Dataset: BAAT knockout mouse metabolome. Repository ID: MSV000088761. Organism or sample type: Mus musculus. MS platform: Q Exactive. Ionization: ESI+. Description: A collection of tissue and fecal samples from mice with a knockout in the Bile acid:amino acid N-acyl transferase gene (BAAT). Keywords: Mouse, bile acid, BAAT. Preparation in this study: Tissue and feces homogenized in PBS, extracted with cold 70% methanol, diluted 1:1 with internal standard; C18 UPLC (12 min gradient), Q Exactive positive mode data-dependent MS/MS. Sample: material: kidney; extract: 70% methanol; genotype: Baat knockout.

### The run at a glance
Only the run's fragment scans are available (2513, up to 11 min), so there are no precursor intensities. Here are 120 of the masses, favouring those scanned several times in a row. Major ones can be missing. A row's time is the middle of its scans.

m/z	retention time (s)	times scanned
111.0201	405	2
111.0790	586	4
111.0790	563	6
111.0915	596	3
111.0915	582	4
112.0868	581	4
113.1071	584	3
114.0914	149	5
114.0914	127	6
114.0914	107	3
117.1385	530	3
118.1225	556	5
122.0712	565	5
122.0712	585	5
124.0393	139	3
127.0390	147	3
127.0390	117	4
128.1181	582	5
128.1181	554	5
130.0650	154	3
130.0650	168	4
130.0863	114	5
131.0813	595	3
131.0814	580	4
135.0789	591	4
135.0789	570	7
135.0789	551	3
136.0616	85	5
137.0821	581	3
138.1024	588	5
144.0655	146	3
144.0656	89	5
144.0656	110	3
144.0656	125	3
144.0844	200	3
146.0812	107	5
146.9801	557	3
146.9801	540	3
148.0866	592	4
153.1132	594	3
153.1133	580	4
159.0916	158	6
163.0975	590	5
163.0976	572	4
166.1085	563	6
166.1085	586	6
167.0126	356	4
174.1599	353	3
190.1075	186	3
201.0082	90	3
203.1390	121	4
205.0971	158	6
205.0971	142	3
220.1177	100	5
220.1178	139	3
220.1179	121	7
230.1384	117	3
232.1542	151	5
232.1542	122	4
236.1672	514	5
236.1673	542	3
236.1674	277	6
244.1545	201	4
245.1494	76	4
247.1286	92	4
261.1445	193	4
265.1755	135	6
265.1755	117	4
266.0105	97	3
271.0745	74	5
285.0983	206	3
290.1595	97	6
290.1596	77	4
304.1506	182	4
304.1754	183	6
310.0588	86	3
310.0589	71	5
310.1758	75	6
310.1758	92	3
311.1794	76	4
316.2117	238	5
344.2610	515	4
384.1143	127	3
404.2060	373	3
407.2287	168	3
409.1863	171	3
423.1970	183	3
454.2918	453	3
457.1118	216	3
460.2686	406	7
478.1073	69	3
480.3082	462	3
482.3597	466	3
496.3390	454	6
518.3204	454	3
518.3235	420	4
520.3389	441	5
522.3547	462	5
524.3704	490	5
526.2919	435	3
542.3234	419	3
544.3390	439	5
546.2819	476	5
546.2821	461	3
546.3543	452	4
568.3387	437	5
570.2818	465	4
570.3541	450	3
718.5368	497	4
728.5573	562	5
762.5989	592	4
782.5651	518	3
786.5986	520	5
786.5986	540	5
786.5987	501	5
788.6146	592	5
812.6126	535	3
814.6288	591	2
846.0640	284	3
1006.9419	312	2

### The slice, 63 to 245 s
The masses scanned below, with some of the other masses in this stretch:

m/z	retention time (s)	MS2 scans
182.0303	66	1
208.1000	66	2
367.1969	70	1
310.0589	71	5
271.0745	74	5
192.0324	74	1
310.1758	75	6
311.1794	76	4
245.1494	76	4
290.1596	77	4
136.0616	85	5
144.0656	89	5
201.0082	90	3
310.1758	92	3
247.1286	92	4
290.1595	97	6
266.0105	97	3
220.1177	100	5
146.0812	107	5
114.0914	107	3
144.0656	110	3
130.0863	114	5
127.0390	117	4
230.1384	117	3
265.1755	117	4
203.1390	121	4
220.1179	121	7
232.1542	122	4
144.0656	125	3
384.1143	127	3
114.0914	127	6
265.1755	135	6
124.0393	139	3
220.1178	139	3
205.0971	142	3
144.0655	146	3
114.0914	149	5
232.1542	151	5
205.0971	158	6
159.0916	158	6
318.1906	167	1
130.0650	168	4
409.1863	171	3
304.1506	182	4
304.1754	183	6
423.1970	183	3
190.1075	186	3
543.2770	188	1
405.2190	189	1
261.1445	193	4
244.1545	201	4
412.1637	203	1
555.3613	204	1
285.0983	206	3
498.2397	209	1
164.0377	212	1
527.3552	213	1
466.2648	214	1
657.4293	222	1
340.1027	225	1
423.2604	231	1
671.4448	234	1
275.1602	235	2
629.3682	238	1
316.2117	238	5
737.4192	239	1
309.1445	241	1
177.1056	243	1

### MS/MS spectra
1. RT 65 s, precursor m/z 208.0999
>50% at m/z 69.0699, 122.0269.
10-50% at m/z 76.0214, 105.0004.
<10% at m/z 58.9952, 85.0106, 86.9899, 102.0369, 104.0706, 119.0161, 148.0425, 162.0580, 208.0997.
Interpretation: The ion is C8H18NO3S+. Confidence 1.00. Class: Carboxylic acids and derivatives.
Fragment ions:
  208.0997 C8H18NO3S+ (precursor)
  162.0580 C6H12NO2S+
  148.0425 C5H10NO2S+
  122.0269 C3H8NO2S+
  119.0161 C4H7O2S+
  105.0004 C3H5O2S+
  102.0369 C4H8NS+
  86.9899 C3H3OS+
  76.0214 C2H6NS+
  69.0699 C5H9+
  58.9952 C2H3S+

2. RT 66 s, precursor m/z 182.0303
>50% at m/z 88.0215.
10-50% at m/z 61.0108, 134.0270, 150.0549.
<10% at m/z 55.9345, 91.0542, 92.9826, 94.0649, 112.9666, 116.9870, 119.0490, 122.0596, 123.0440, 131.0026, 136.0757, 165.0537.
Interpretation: Likely formula C5H11NO2S2 ([M+H]+, ion C5H12NO2S2+). This spectrum alone may not be enough to confirm it. Confidence 0.70.
Candidates for C5H11NO2S2 [M+H]+, with the chance of each:
  CSCSCC(N)C(=O)O 0.24
  CSCNC(CS)C(=O)O (in silico) 0.10
  none of these 0.66
Fragment ions:
  134.0270 C4H8NO2S+
  92.9826 C2H5S2+
  88.0215 C3H6NS+
  61.0108 C2H5S+

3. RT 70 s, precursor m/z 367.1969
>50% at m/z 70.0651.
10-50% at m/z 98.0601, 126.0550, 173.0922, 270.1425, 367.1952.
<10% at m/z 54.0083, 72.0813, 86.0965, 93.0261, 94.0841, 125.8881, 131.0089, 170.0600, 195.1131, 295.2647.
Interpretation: Likely formula C17H26N4O5 ([M+H]+, ion C17H27N4O5+). Confidence 0.95. Class: Polypeptides.
Candidates for C17H26N4O5 [M+H]+, with the chance of each:
  O=C(O)CNC(=O)C1CCCN1C(=O)C1CCCN1C(=O)C1CCCN1 (in silico) 0.09
  O=C(O)C1CCCN1C(=O)CNC(=O)C1CCCN1C(=O)C1CCCN1 (in silico) 0.07
  none of these 0.84
Fragment ions:
  367.1952 C17H27N4O5+ (precursor)
  195.1131 C10H15N2O2+
  173.0922 C7H13N2O3+
  170.0600 C11H8NO+
  126.0550 C6H8NO2+
  98.0601 C5H8NO+
  86.0965 C5H12N+
  72.0813 C4H10N+
  70.0651 C4H8N+

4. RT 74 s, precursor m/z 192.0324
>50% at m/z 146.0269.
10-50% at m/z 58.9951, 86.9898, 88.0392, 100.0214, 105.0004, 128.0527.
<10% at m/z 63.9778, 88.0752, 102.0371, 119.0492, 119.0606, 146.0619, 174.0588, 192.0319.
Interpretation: Likely formula C6H9NO4S ([M+H]+, ion C6H10NO4S+). Confidence 0.97. Class: Carboxylic acids and derivatives.
Candidates for C6H9NO4S [M+H]+, with the chance of each:
  2-methyl-1,3-thiazolidine-2,4-dicarboxylic acid, CC1(C(=O)O)NC(C(=O)O)CS1 0.50
  2-(carboxymethyl)-1,3-thiazolidine-4-carboxylic acid, O=C(O)CC1NC(C(=O)O)CS1 0.08
  2-methyl-1,3-thiazolidine-2,5-dicarboxylic acid, CC1(C(=O)O)NCC(C(=O)O)S1 0.05
  thiomorpholine-3,5-dicarboxylic acid, O=C(O)C1CSCC(C(=O)O)N1 0.04
  none of these 0.33
Fragment ions:
  192.0319 C6H10NO4S+ (precursor)
  146.0269 C5H8NO2S+
  105.0004 C3H5O2S+
  102.0371 C4H8NS+
  100.0214 C4H6NS+
  88.0392 C3H6NO2+
  86.9898 C3H3OS+
  58.9951 C2H3S+

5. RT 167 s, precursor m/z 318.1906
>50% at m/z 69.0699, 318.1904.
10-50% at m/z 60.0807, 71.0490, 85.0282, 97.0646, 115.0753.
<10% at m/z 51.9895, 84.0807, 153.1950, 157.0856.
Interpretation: The ion is C15H28NO6+. Confidence 0.99.
Fragment ions:
  318.1904 C15H28NO6+ (precursor)
  157.0856 C8H13O3+
  115.0753 C6H11O2+
  97.0646 C6H9O+
  85.0282 C4H5O2+
  84.0807 C5H10N+
  71.0490 C4H7O+
  69.0699 C5H9+
  60.0807 C3H10N+

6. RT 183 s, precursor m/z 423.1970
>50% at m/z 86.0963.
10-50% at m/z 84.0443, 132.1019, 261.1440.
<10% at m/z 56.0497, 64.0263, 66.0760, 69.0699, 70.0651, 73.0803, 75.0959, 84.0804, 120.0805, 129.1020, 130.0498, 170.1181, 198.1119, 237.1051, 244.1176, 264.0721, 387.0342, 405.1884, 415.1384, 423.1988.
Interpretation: Likely formula C17H30N2O10 ([M+H]+, ion C17H31N2O10+). Confidence 0.97. Class: Carboxylic acids and derivatives.
Fragment ions:
  423.1988 C17H31N2O10+ (precursor)
  261.1440 C11H21N2O5+
  244.1176 C11H18NO5+
  198.1119 C10H16NO3+
  170.1181 C9H16NO2+
  132.1019 C6H14NO2+
  130.0498 C5H8NO3+
  86.0963 C5H12N+
  84.0804 C5H10N+
  84.0443 C4H6NO+
  70.0651 C4H8N+
  69.0699 C5H9+

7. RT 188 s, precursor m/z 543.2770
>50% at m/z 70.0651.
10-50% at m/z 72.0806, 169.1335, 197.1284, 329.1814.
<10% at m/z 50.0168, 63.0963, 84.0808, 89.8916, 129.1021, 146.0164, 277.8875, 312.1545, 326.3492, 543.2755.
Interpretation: Likely formula C23H38N6O9 ([M+H]+, ion C23H39N6O9+). Confidence 0.97. Class: Polypeptides.
Candidates for C23H38N6O9 [M+H]+, with the chance of each:
  CC(C)C(N)C(=O)NC(CC(=O)O)C(=O)N1CCCC1C(=O)NC(C(=O)NC(CC(N)=O)C(=O)O)C(C)C (in silico) 0.20
  none of these 0.80
Fragment ions:
  543.2755 C23H39N6O9+ (precursor)
  312.1545 C14H22N3O5+
  197.1284 C10H17N2O2+
  169.1335 C9H17N2O+
  129.1021 C6H13N2O+
  84.0808 C5H10N+
  72.0806 C4H10N+
  70.0651 C4H8N+

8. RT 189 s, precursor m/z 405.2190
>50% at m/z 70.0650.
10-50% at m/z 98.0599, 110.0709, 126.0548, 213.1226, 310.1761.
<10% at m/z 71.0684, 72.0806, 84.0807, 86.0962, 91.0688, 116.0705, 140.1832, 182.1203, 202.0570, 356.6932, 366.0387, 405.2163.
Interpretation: Small ions: 126.0548 C6H8NO2+, 116.0705 C5H10NO2+, 110.0709 C5H8N3+, 98.0599 C5H8NO+, 84.0807 C5H10N+, 70.0650 C4H8N+. Often a marker: 70.0650 (proline immonium); isomers are possible.

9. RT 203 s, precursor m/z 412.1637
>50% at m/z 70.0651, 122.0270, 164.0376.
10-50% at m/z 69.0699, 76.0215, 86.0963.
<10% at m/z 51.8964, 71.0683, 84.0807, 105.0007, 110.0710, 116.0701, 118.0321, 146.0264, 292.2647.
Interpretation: Small ions: 110.0710 C5H8N3+, 86.0963 C5H12N+, 84.0807 C5H10N+, 70.0651 C4H8N+, 69.0699 C5H9+. Often a marker: 70.0651 (proline immonium); isomers are possible. Candidate ion formulas, none certain: C16H30NO9S+, score 0.10.

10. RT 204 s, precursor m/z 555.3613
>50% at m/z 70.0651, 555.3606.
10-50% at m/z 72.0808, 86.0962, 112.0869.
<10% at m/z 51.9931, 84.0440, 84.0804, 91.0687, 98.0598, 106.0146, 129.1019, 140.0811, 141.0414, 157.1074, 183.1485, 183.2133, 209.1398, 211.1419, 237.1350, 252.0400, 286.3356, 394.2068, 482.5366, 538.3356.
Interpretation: Likely formula C25H46N8O6 ([M+H]+, ion C25H47N8O6+). Confidence 0.75.
Fragment ions:
  555.3606 C25H47N8O6+ (precursor)
  538.3356 C25H44N7O6+
  237.1350 C11H17N4O2+
  209.1398 C10H17N4O+
  183.1485 C10H19N2O+
  157.1074 C6H13N4O+
  141.0414 C4H5N4O2+
  140.0811 C6H10N3O+
  129.1019 C6H13N2O+
  112.0869 C5H10N3+
  98.0598 C5H8NO+
  86.0962 C5H12N+
  84.0804 C5H10N+
  84.0440 C4H6NO+
  72.0808 C4H10N+
  70.0651 C4H8N+

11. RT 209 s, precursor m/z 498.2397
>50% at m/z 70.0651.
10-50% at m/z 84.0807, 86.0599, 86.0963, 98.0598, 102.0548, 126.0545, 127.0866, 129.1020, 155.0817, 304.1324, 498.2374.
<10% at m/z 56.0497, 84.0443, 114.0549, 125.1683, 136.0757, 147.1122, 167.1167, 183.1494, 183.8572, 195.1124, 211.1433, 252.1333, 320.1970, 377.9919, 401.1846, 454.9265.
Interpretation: Small ions: 155.0817 C7H11N2O2+, 136.0757 C8H10NO+, 129.1020 C6H13N2O+, 127.0866 C6H11N2O+, 126.0545 C6H8NO2+, 114.0549 C5H8NO2+, 102.0548 C4H8NO2+, 98.0598 C5H8NO+, 86.0963 C5H12N+, 86.0599 C4H8NO+, 84.0807 C5H10N+, 84.0443 C4H6NO+, 70.0651 C4H8N+. Often a marker: 86.0963 (leucine or isoleucine immonium), 84.0807 (lysine or pipecolate immonium), 70.0651 (proline immonium); isomers are possible.

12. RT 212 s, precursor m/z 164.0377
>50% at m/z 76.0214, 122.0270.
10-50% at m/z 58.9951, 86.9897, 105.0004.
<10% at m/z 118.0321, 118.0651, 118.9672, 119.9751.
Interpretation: Level 2: N-acetyl-l-cysteine | C5H9NO3S | [M+H]+ | CC(O)=NC(CS)C(=O)O. Belongs to Carboxylic acids and derivatives.
Fragment ions:
  122.0270 C3H8NO2S+
  118.0321 C4H8NOS+
  105.0004 C3H5O2S+
  86.9897 C3H3OS+
  76.0214 C2H6NS+
  58.9951 C2H3S+

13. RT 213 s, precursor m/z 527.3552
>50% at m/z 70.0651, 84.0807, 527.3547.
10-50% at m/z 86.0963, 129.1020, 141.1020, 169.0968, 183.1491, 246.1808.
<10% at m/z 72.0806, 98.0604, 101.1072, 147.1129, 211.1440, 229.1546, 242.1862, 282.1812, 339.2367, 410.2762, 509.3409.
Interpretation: Likely formula C25H46N6O6 ([M+H]+, ion C25H47N6O6+). Confidence 0.98. Class: Polypeptides.
Candidates for C25H46N6O6 [M+H]+, with the chance of each:
  CCC(C)C(NC(=O)C1CCCN1C(=O)C(C)N)C(=O)NC(CCCCN)C(=O)NC(C(=O)O)C(C)C (in silico) 0.16
  none of these 0.84
Fragment ions:
  527.3547 C25H47N6O6+ (precursor)
  410.2762 C20H36N5O4+
  282.1812 C14H24N3O3+
  246.1808 C11H24N3O3+
  242.1862 C12H24N3O2+
  229.1546 C11H21N2O3+
  183.1491 C10H19N2O+
  169.0968 C8H13N2O2+
  147.1129 C6H15N2O2+
  141.1020 C7H13N2O+
  129.1020 C6H13N2O+
  86.0963 C5H12N+
  84.0807 C5H10N+
  70.0651 C4H8N+

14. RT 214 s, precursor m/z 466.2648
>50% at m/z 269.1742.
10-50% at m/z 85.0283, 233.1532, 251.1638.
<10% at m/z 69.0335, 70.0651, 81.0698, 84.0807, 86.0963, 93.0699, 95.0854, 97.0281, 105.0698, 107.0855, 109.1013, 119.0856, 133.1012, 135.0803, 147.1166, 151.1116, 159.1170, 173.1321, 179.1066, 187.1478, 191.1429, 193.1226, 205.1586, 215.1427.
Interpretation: The ion is C21H40NO10+. Confidence 0.91. Class: Prenol lipids.
Fragment ions:
  269.1742 C15H25O4+
  251.1638 C15H23O3+
  233.1532 C15H21O2+
  215.1427 C15H19O+
  205.1586 C14H21O+
  193.1226 C12H17O2+
  191.1429 C13H19O+
  187.1478 C14H19+
  179.1066 C11H15O2+
  173.1321 C13H17+
  151.1116 C10H15O+
  147.1166 C11H15+
  135.0803 C9H11O+
  133.1012 C10H13+
  119.0856 C9H11+
  109.1013 C8H13+
  107.0855 C8H11+
  105.0698 C8H9+
  97.0281 C5H5O2+
  95.0854 C7H11+
  93.0699 C7H9+
  85.0283 C4H5O2+
  81.0698 C6H9+
  69.0335 C4H5O+

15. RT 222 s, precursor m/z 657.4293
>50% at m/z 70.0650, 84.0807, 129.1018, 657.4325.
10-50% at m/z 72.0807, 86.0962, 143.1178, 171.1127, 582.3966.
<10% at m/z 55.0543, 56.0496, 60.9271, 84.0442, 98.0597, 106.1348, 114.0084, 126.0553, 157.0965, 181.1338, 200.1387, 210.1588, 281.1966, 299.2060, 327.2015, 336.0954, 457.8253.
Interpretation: Mass differences fit C2H5NO2 to 582.3966. Small ions: 171.1127 C8H15N2O2+, 143.1178 C7H15N2O+, 129.1018 C6H13N2O+, 126.0553 C6H8NO2+, 98.0597 C5H8NO+, 86.0962 C5H12N+, 84.0807 C5H10N+, 84.0442 C4H6NO+, 72.0807 C4H10N+, 70.0650 C4H8N+, 56.0496 C3H6N+. Often a marker: 86.0962 (leucine or isoleucine immonium), 84.0807 (lysine or pipecolate immonium), 70.0650 (proline immonium); isomers are possible.

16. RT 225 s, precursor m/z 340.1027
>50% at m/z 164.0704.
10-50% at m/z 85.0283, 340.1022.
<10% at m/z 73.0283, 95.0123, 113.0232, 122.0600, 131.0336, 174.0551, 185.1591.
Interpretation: Likely formula C15H17NO8 ([M+H]+, ion C15H18NO8+). Confidence 0.96. Class: Organooxygen compounds.
Candidates for C15H17NO8 [M+H]+, with the chance of each:
  O=C1CCc2cc(OC3OC(C(=O)O)C(O)C(O)C3O)ccc2N1 0.29
  C=CC(=O)Nc1ccc(OC2OC(C(=O)O)C(O)C(O)C2O)cc1 0.04
  5-Hydroxy-6-methoxyindole glucuronide, COc1cc2[nH]ccc2cc1OC1OC(C(=O)O)C(O)C(O)C1O 0.04
  none of these 0.63
Fragment ions:
  340.1022 C15H18NO8+ (precursor)
  164.0704 C9H10NO2+
  85.0283 C4H5O2+
  73.0283 C3H5O2+

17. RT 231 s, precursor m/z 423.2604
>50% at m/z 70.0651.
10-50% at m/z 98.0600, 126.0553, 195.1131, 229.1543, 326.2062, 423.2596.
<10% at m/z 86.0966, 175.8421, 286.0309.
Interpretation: Likely formula C21H34N4O5 ([M+H]+, ion C21H35N4O5+). Confidence 0.99. Class: Polypeptides.
Candidates for C21H34N4O5 [M+H]+, with the chance of each:
  CC(C)CC(NC(=O)C1CCCN1C(=O)C1CCCN1C(=O)C1CCCN1)C(=O)O (in silico) 0.09
  CCC(C)C(NC(=O)C1CCCN1C(=O)C1CCCN1C(=O)C1CCCN1)C(=O)O (in silico) 0.09
  none of these 0.82
Fragment ions:
  423.2596 C21H35N4O5+ (precursor)
  326.2062 C16H28N3O4+
  229.1543 C11H21N2O3+
  195.1131 C10H15N2O2+
  126.0553 C6H8NO2+
  98.0600 C5H8NO+
  86.0966 C5H12N+
  70.0651 C4H8N+

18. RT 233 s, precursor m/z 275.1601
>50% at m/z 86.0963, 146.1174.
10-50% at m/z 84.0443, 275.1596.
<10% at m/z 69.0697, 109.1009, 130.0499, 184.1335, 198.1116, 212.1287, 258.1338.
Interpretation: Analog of gamma-Glutamylleucine (CC(C)CC(NC(=O)CCC(N)C(=O)O)C(=O)O); mass difference +14.0157, +CH2. Ion C12H23N2O5+, neutral C12H22N2O5. Reads as one more CH2 (methylated form or homolog).
Fragment ions:
  275.1596 C12H23N2O5+ (precursor)
  258.1338 C12H20NO5+
  212.1287 C11H18NO3+
  198.1116 C10H16NO3+
  184.1335 C10H18NO2+
  146.1174 C7H16NO2+
  130.0499 C5H8NO3+
  86.0963 C5H12N+
  84.0443 C4H6NO+

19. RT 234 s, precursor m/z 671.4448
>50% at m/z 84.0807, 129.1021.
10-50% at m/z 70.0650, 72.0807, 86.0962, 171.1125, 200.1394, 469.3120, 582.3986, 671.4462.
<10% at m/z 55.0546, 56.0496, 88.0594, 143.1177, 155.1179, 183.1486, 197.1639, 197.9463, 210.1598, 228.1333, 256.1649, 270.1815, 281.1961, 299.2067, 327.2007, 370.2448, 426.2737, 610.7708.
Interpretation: Likely formula C31H58N8O8 ([M+H]+, ion C31H59N8O8+). Confidence 0.98.
Fragment ions:
  671.4462 C31H59N8O8+ (precursor)
  469.3120 C22H41N6O5+
  370.2448 C17H32N5O4+
  327.2007 C14H31O8+
  299.2067 C14H27N4O3+
  270.1815 C13H24N3O3+
  256.1649 C12H22N3O3+
  228.1333 C10H18N3O3+
  210.1598 C11H20N3O+
  200.1394 C9H18N3O2+
  197.1639 C11H21N2O+
  183.1486 C10H19N2O+
  171.1125 C8H15N2O2+
  155.1179 C8H15N2O+
  143.1177 C7H15N2O+
  129.1021 C6H13N2O+
  86.0962 C5H12N+
  84.0807 C5H10N+
  72.0807 C4H10N+
  70.0650 C4H8N+

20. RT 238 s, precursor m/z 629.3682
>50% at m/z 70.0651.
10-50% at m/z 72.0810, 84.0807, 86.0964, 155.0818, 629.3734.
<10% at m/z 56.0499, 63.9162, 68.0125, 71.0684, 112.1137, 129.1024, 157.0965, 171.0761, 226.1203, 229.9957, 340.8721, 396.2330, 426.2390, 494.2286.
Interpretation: Small ions: 171.0761 C7H11N2O3+, 155.0818 C7H11N2O2+, 129.1024 C6H13N2O+, 86.0964 C5H12N+, 84.0807 C5H10N+, 72.0810 C4H10N+, 70.0651 C4H8N+, 68.0125 C3H2NO+, 56.0499 C3H6N+. Often a marker: 86.0964 (leucine or isoleucine immonium), 70.0651 (proline immonium); isomers are possible. Candidate ion formulas, none certain: C37H49N4O5+, score 0.12.

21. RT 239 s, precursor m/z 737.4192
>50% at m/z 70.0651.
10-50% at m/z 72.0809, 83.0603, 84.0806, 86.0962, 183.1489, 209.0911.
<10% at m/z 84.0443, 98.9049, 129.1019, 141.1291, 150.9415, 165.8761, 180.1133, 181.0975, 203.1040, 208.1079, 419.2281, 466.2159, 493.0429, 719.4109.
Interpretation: Small ions: 129.1019 C6H13N2O+, 86.0962 C5H12N+, 84.0806 C5H10N+, 84.0443 C4H6NO+, 83.0603 C4H7N2+, 72.0809 C4H10N+, 70.0651 C4H8N+. Often a marker: 84.0806 (lysine or pipecolate immonium), 70.0651 (proline immonium); isomers are possible.

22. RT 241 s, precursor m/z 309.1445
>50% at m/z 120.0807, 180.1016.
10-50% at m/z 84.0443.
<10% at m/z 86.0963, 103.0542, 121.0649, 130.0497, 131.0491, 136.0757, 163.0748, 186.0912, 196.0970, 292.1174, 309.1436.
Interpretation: Level 3: related to the [M+H]+ ion of 3-amino-4-((1-methoxy-1-oxo-3-phenylpropan-2-yl)amino)-2-oxobutanoic acid pentanoyl chloride, CCCCC(=O)NC(CNC(Cc1ccccc1)C(=O)OC)C(=O)C(=O)O, with -C4H6O (-70.0419 Da). Ion C15H21N2O5+, neutral C15H20N2O5. Treat the relationship as a lead only.
Fragment ions:
  309.1436 C15H21N2O5+ (precursor)
  180.1016 C10H14NO2+
  163.0748 C10H11O2+
  131.0491 C9H7O+
  130.0497 C5H8NO3+
  121.0649 C8H9O+
  120.0807 C8H10N+
  103.0542 C8H7+

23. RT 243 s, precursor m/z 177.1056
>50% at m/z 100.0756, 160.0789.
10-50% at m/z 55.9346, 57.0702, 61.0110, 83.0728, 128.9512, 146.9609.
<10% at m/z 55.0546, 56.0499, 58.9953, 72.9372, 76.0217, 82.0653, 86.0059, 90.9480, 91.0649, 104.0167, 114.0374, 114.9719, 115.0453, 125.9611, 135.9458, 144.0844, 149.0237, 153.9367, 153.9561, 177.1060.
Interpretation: Tentative composition C7H17N2OS+. Confidence 0.65.
Fragment ions:
  177.1060 C7H17N2OS+ (precursor)
  160.0789 C7H14NOS+
  104.0167 C3H6NOS+
  100.0756 C5H10NO+
  86.0059 C3H4NS+
  82.0653 C5H8N+
  76.0217 C2H6NS+
  61.0110 C2H5S+
  57.0702 C4H9+
  56.0499 C3H6N+
  55.0546 C4H7+

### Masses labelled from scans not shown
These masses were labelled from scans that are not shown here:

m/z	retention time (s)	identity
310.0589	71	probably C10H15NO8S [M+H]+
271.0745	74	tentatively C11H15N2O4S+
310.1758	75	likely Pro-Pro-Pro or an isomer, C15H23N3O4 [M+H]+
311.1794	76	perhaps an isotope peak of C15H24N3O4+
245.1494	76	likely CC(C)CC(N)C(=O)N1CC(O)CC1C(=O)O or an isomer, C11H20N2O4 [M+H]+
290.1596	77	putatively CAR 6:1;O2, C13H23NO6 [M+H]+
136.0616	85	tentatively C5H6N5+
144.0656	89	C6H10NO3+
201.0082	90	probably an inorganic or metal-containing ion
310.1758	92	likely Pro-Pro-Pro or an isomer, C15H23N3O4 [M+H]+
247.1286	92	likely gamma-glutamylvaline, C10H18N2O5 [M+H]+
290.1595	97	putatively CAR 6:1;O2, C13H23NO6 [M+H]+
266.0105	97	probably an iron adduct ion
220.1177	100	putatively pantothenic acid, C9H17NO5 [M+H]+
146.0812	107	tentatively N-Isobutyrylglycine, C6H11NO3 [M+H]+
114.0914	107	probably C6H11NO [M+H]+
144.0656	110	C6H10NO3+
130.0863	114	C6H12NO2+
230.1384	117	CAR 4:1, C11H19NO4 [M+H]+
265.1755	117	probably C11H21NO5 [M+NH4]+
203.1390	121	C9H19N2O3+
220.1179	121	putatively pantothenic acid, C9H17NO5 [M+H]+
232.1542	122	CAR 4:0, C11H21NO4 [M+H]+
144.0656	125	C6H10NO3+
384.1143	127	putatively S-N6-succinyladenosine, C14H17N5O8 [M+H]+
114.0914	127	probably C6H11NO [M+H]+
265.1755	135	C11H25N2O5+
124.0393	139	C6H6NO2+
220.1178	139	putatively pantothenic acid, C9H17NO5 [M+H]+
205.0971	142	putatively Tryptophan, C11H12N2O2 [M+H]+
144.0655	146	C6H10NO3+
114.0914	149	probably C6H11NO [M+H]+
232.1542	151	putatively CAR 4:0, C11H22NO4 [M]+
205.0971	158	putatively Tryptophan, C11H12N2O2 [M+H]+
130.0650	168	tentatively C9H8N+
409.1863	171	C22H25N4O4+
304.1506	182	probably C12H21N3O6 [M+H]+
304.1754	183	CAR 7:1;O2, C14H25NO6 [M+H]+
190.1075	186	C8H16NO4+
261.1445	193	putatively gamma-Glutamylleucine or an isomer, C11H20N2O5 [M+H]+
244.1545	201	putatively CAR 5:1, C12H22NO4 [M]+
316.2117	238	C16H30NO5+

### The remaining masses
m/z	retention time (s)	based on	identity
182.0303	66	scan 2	probably C5H11NO2S2 [M+H]+
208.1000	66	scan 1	C8H18NO3S+
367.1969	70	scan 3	probably C17H26N4O5 [M+H]+
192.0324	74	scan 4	probably C6H9NO4S [M+H]+
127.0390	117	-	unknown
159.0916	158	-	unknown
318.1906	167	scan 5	C15H28NO6+
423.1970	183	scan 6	probably C17H30N2O10 [M+H]+
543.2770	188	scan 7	probably C23H38N6O9 [M+H]+
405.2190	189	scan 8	unknown
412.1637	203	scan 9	unknown
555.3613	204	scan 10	probably C25H46N8O6 [M+H]+
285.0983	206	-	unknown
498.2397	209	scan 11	unknown
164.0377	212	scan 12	putatively N-acetyl-l-cysteine, C5H9NO3S [M+H]+
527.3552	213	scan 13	probably C25H46N6O6 [M+H]+
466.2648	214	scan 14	C21H40NO10+
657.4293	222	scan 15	unknown
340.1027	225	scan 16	probably C15H17NO8 [M+H]+
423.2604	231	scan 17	probably C21H34N4O5 [M+H]+
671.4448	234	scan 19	probably C31H58N8O8 [M+H]+
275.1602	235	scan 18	C12H23N2O5+
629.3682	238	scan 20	unknown
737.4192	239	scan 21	unknown
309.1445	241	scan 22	probably C15H20N2O5 [M+H]+
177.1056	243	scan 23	tentatively C7H17N2OS+